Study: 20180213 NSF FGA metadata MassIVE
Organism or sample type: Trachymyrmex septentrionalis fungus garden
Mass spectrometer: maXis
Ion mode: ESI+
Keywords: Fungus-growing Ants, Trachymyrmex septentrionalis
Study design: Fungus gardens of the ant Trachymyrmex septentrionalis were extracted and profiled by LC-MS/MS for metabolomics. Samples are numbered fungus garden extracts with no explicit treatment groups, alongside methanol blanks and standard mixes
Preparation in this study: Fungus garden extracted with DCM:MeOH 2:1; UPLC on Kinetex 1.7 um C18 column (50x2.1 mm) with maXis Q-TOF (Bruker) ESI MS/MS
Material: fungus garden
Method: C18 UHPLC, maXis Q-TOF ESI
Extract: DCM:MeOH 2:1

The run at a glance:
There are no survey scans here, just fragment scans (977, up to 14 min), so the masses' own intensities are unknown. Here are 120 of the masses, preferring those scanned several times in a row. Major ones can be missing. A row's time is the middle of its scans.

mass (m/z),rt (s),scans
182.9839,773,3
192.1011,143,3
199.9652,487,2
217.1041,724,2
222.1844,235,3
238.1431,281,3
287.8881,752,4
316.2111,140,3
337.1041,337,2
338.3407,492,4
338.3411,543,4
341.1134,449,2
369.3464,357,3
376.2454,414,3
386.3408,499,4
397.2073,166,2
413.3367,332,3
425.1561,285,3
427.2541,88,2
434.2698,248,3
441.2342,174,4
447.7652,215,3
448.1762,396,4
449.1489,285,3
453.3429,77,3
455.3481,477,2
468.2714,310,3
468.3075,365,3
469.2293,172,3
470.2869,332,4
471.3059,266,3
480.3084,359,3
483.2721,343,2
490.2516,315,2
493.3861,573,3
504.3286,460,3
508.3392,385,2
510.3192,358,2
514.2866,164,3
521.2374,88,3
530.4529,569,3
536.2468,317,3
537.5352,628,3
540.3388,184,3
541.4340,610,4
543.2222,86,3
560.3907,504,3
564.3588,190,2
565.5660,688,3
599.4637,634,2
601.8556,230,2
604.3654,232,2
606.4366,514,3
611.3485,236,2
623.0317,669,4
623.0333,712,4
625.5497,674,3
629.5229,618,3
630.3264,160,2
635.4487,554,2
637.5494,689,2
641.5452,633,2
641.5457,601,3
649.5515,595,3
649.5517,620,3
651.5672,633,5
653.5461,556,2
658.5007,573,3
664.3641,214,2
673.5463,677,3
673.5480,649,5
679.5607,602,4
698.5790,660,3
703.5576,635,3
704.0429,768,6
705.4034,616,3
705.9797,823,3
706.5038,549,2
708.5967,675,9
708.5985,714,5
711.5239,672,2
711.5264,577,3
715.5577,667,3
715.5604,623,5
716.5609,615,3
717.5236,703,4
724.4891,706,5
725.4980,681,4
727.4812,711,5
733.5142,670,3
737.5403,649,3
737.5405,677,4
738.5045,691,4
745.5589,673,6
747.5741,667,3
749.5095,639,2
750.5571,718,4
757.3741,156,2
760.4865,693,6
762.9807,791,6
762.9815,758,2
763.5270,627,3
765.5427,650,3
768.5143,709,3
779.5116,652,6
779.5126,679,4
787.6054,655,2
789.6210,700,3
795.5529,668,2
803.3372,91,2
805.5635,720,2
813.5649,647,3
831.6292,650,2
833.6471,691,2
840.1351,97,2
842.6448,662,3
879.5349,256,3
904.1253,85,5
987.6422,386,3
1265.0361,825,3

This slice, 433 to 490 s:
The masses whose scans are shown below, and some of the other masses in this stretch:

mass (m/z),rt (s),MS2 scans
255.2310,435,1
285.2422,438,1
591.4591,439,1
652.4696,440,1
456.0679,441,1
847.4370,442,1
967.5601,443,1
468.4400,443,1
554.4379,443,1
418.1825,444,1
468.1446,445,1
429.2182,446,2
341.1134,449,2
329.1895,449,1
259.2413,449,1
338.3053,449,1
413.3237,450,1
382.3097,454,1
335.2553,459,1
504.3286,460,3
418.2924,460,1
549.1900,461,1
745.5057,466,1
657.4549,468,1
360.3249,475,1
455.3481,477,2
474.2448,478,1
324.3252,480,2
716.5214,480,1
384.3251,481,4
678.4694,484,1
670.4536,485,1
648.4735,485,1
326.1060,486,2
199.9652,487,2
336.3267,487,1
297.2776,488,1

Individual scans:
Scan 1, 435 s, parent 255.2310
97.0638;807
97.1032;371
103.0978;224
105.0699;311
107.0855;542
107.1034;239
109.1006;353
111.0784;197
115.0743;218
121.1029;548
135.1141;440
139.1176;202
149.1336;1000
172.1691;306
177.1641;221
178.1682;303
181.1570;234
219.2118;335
Ion formula C16H31O2+; adduct and structure open. Some main peaks are unassigned, so the spectrum may be mixed.

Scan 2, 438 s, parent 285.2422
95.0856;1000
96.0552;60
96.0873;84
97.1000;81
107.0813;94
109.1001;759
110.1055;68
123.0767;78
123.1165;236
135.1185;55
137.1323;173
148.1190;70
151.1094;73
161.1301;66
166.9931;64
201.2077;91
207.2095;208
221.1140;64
Ion C17H33O3+, likely [M+H]+ of C17H32O3; structure open.
Peak formulas, by exact mass:
- 95.0856 C7H11+
- 97.1000 C7H13+
- 109.1001 C8H13+
- 123.1165 C9H15+
- 137.1323 C10H17+
- 207.2095 C15H27+ (loss of C2H6O3)

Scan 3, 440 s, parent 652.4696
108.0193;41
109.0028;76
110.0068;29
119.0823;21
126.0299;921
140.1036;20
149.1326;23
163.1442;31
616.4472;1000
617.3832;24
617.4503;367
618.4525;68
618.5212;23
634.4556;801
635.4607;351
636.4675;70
Ion C39H62N3O5+, likely [M+H]+ of C39H61N3O5; structure open.
Structure candidates for C39H61N3O5 [M+H]+, most likely first:
- CCCCCC1C=CC(CCCCC2CCC(c3ccc[nH]3)C3CC(CC4=CCNC(N)=C4)CC3(O)CCC(O)C2C(=O)O)C(O)C1 (0.08)
- CCCCCC1C=CC(CCCCCC(C(=O)O)C(O)C2CCC3C(CC4=CCNC(N)=C4)CC(Cc4ccc[nH]4)C3(O)C2)C(O)C1 (0.05)
- CCCCCC1C=CC(CCCCCC(C(=O)O)C(O)CCC2(O)CC(Cc3ccnc(N)c3)CC2Cc2cc(CC)c[nH]2)C(O)C1 (0.03)
- CCCCCC1C=CC(CCCCCC(C(=O)O)C(O)CCC2(O)CC(Cc3ccnc(N)c3)CC2CC2=NC=C(CC)C2)C(O)C1 (0.03)
- something else (0.81)
Peak formulas, by exact mass:
- 108.0193 C4H2N3O+
- 109.0028 C4HN2O2+
- 126.0299 C4H4N3O2+
- 616.4472 C39H58N3O3+ (loss of 2 H2O)
- 634.4556 C39H60N3O4+ (loss of H2O)

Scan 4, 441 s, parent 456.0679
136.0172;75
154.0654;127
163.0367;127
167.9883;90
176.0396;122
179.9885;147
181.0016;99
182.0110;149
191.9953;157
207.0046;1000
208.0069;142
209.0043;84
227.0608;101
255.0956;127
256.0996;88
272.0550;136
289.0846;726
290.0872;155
Tentative formulas, best first: C21H18N3O5S2+, score 0.09. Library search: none.

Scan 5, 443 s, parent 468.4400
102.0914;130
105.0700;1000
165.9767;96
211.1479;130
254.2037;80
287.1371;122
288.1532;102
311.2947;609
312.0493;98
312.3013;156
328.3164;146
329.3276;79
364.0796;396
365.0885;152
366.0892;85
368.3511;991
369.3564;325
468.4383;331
Tentative composition C29H58NO3+.
Peak formulas, by exact mass:
- 102.0914 C5H12NO+
- 105.0700 C8H9+
- 311.2947 C20H39O2+
- 368.3511 C23H46NO2+
- 468.4383 C29H58NO3+ (precursor)

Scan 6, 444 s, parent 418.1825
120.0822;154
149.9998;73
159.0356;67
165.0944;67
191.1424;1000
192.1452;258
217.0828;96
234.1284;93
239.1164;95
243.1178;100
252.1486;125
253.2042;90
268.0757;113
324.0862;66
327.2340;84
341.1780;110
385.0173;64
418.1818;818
Tentative formulas, best first: C18H32N3O4S2+, score 0.09. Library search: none.

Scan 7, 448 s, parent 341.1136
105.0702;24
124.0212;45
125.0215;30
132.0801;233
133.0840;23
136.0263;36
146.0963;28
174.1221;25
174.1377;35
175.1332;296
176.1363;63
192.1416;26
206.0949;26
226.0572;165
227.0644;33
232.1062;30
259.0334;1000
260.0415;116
Ion C19H21N2S2+, likely [M+H]+ of C19H20N2S2; structure open. Likely class: Benzothiazoles.
Peak formulas, by exact mass:
- 124.0212 C6H6NS+
- 132.0801 C9H10N+
- 259.0334 C13H11N2S2+ (loss of C6H10)

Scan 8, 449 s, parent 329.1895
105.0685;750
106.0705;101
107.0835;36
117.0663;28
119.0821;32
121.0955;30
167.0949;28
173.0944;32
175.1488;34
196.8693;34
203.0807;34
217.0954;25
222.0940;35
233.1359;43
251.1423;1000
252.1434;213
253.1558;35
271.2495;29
Losses from the precursor: C6H6 to 251.1423. Tentative formulas, best first: C16H29N2O3S+, score 0.14. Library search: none.

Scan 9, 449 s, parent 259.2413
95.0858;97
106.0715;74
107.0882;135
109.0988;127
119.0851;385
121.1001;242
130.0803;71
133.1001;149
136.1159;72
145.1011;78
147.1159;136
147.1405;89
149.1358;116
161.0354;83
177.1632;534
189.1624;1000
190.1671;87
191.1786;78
Ion formula C19H31+; adduct and structure open.
Structure candidates, most likely first:
- 5alpha-Androstan-3beta-ol, CC12CCCC1C1CCC3CC(O)CCC3(C)C1CC2 as [M+H-H2O]+ (0.08)
- CCCC=CC=C(C)C=CC1=C(C)CCCC1(C)C as [M+H]+ (0.05)
- something else (0.87)
Peak formulas, by exact mass:
- 95.0858 C7H11+
- 119.0851 C9H11+
- 121.1001 C9H13+
- 133.1001 C10H13+
- 145.1011 C11H13+
- 147.1159 C11H15+
- 177.1632 C13H21+ (loss of C6H10)
- 189.1624 C14H21+ (loss of C5H10)
- 191.1786 C14H23+ (loss of C5H8)

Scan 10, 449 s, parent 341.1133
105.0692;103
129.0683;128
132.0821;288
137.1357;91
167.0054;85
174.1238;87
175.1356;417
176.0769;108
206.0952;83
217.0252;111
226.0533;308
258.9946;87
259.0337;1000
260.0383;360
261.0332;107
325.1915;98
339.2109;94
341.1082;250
Likely N-(1,3-benzothiazol-2-ylsulfanyl)-N-cyclohexylaniline, c1ccc(N(Sc2nc3ccccc3s2)C2CCCCC2)cc1 (C19H20N2S2, [M+H]+).
Structure candidates for C19H20N2S2 [M+H]+, most likely first:
- N-(1,3-benzothiazol-2-ylsulfanyl)-N-cyclohexylaniline, c1ccc(N(Sc2nc3ccccc3s2)C2CCCCC2)cc1 (0.71)
- something else (0.29)
Peak formulas, by exact mass:
- 105.0692 C8H9+
- 129.0683 C10H9+
- 206.0952 C15H12N+
- 259.0337 C13H11N2S2+ (loss of C6H10)

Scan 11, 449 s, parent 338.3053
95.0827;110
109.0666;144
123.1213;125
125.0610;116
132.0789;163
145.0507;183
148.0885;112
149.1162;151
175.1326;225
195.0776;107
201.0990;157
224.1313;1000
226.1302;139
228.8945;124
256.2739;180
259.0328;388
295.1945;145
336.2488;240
Tentative composition C21H40NO2+. Some main peaks are unassigned, so the spectrum may be mixed.

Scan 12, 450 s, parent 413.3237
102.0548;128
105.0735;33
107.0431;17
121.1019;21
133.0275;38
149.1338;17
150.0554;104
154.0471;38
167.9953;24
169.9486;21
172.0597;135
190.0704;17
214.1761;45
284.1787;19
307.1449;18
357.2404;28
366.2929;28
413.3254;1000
By mass alone: 121.1019 C9H13+, 102.0548 C4H8NO2+. No formula scored well. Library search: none.

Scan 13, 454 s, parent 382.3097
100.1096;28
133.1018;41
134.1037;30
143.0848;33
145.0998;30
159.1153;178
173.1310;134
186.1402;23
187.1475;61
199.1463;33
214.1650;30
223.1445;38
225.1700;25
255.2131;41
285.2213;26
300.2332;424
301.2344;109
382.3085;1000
Ion C26H40NO+, likely [M+H]+ of C26H39NO; structure open. Likely class: Prenol lipids.
Structure candidates for C26H39NO [M+H]+, most likely first:
- CC(C)c1ccc2c(c1)CCC1C(C)(C(=O)NC3CCCCC3)CCCC21C (0.48)
- C=C1CC23CCC4C(C)(C(=O)NC5CCCCC5)CCCC4(C)C2=CCC1C3 (0.12)
- something else (0.40)
Peak formulas, by exact mass:
- 133.1018 C10H13+
- 143.0848 C11H11+
- 145.0998 C11H13+
- 159.1153 C12H15+
- 173.1310 C13H17+
- 187.1475 C14H19+
- 199.1463 C15H19+
- 285.2213 C20H29O+ (loss of C6H11N)
- 300.2332 C20H30NO+ (loss of C6H10)
- 382.3085 C26H40NO+ (precursor)

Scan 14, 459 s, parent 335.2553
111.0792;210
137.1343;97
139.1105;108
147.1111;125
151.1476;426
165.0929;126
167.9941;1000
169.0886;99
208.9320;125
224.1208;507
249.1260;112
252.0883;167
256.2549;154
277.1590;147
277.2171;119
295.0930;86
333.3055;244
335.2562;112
By mass alone: 151.1476 C11H19+. No formula scored well. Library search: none.

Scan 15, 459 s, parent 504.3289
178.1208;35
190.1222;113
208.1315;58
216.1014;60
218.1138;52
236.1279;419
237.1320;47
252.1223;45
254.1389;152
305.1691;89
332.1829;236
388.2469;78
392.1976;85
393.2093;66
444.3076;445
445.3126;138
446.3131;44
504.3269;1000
Tentative composition C27H47NNaO6+.
Peak formulas, by exact mass:
- 190.1222 C12H16NO+
- 216.1014 C13H14NO2+
- 218.1138 C11H17NNaO2+
- 236.1279 C13H18NO3+
- 252.1223 C13H18NO4+
- 254.1389 C13H20NO4+
- 305.1691 C16H26NaO4+
- 332.1829 C17H27NNaO4+
- 388.2469 C21H35NNaO4+
- 444.3076 C25H43NNaO4+ (loss of C2H4O2)
- 504.3269 C27H47NNaO6+ (precursor)

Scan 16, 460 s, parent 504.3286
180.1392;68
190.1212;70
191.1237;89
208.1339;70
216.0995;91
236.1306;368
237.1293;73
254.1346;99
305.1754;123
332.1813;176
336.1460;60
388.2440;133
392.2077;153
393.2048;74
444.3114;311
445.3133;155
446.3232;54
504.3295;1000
Ion C27H47NNaO6+, likely [M+Na]+ of C27H47NO6; structure open.
Peak formulas, by exact mass:
- 180.1392 C11H18NO+
- 208.1339 C12H18NO2+
- 216.0995 C11H15NNaO2+
- 254.1346 C11H21NNaO4+
- 305.1754 C18H25O4+
- 332.1813 C17H27NNaO4+
- 388.2440 C21H35NNaO4+
- 444.3114 C27H42NO4+
- 504.3295 C27H47NNaO6+ (precursor)

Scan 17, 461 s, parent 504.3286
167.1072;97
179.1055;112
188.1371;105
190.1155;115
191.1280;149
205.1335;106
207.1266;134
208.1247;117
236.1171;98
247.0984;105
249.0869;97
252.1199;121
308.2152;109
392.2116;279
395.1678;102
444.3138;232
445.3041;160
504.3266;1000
Ion formula C27H47NNaO6+; adduct and structure open. This scan alone may not settle the call.

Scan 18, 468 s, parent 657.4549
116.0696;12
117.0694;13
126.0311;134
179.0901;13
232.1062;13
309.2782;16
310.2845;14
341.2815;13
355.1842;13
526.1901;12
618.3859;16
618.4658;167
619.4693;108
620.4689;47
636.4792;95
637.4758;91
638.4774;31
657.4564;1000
By mass alone: 117.0694 C9H9+, 116.0696 C5H10NO2+. No formula scored well. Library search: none.

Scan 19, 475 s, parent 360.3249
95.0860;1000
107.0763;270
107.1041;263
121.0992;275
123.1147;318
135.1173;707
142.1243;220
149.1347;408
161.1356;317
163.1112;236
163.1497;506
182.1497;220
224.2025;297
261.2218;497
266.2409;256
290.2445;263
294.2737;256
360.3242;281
Tentative composition C24H42NO+. Some main peaks are unassigned, so the spectrum may be mixed.

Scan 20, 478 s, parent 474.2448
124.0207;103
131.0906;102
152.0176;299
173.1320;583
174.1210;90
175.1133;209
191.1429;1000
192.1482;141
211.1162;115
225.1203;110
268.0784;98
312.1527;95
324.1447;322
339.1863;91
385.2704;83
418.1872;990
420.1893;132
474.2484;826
By mass alone: 173.1320 C13H17+. No formula scored well. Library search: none.

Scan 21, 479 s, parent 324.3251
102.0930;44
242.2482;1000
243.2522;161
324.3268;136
Ion C21H42NO+, likely [M+H]+ of C21H41NO; structure open.
Structure candidates for C21H41NO [M+H]+, most likely first:
- CCCCCCCCCCCCCCC(=O)NC1CCCCC1 (in silico) (0.23)
- something else (0.77)
Peak formulas, by exact mass:
- 242.2482 C15H32NO+ (loss of C6H10)
- 324.3268 C21H42NO+ (precursor)

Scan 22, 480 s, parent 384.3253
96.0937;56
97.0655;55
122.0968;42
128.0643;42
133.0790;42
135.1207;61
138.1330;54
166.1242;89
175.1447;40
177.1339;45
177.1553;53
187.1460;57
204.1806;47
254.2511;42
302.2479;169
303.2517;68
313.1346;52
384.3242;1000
Tentative composition C26H42NO+.

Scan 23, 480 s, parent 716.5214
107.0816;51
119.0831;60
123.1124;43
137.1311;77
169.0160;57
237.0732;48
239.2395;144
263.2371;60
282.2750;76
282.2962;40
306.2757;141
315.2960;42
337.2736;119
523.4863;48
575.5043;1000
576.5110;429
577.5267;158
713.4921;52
Level 3: PE 34:2 | C39H74NO8P | [M+H]+. Sum composition; the individual chains are not resolved.
Peak formulas, by exact mass:
- 137.1311 C10H17+
- 263.2371 C18H31O+
- 337.2736 C21H37O3+
- 523.4863 C37H63O+
- 575.5043 C37H67O4+
- 576.5110 C33H71NO4P+

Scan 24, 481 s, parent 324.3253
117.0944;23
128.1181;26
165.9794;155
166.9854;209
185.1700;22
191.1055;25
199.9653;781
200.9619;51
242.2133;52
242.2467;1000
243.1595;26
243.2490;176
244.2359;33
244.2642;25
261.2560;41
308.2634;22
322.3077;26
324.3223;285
Ion C21H42NO+, likely [M+H]+ of C21H41NO; structure open. Some main peaks are unassigned, so the spectrum may be mixed.

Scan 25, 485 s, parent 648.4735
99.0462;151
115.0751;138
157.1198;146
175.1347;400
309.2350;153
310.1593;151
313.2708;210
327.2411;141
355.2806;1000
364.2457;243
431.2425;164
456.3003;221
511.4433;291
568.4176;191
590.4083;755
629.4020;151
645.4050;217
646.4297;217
No formula scored well. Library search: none.

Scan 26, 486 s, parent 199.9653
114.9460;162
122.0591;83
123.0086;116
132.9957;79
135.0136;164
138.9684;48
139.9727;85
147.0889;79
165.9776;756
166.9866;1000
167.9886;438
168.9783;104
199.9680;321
Tentative composition C7H6NS3+. The call may need more than this one scan.
Structure candidates for C7H5NS3 [M+H]+, most likely first:
- 2-(disulfanyl)-1,3-benzothiazole, SSc1nc2ccccc2s1 (0.21)
- something else (0.79)
Peak formulas, by exact mass:
- 165.9776 C7H4NS2+ (loss of H2S)

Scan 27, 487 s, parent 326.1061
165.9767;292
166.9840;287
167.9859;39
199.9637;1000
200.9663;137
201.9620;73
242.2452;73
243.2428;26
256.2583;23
Tentative composition C16H24NS3+.
Peak formulas, by exact mass:
- 165.9767 C7H4NS2+
- 199.9637 C7H6NS3+

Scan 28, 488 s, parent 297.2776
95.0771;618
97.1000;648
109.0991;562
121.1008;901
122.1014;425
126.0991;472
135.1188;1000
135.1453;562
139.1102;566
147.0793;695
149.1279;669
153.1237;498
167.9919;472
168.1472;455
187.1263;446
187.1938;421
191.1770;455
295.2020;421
Tentative composition C19H37O2+. Some main peaks are unassigned, so the spectrum may be mixed.

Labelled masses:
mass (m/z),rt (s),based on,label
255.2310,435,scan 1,probably C16H31O2+ (the spectrum may be mixed)
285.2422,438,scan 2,probably C17H32O3 [M+H]+
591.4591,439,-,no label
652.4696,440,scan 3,probably C39H61N3O5 [M+H]+
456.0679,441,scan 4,no label
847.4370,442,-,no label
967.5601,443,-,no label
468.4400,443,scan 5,tentatively C29H58NO3+
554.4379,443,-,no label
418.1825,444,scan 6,no label
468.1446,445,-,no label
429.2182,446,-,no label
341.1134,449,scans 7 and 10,"likely N-(1,3-benzothiazol-2-ylsulfanyl)-N-cyclohexylaniline, C19H20N2S2 [M+H]+, usually a lab contaminant"
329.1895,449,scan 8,no label
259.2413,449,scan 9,C19H31+
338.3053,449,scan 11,tentatively C21H40NO2+ (the spectrum may be mixed)
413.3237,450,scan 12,no label
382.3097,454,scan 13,probably C26H39NO [M+H]+
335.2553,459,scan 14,no label
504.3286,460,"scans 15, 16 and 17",probably C27H47NO6 [M+Na]+
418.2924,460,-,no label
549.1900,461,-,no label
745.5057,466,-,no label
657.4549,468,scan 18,no label
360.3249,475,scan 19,tentatively C24H42NO+ (the spectrum may be mixed)
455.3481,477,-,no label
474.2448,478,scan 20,no label
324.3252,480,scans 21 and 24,probably C21H41NO [M+H]+
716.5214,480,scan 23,"PE 34:2, C39H74NO8P [M+H]+"
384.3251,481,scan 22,tentatively C26H42NO+
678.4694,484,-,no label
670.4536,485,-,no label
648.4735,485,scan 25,no label
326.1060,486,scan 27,tentatively C16H24NS3+
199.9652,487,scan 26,tentatively C7H6NS3+
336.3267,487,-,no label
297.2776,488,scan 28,tentatively C19H37O2+ (the spectrum may be mixed)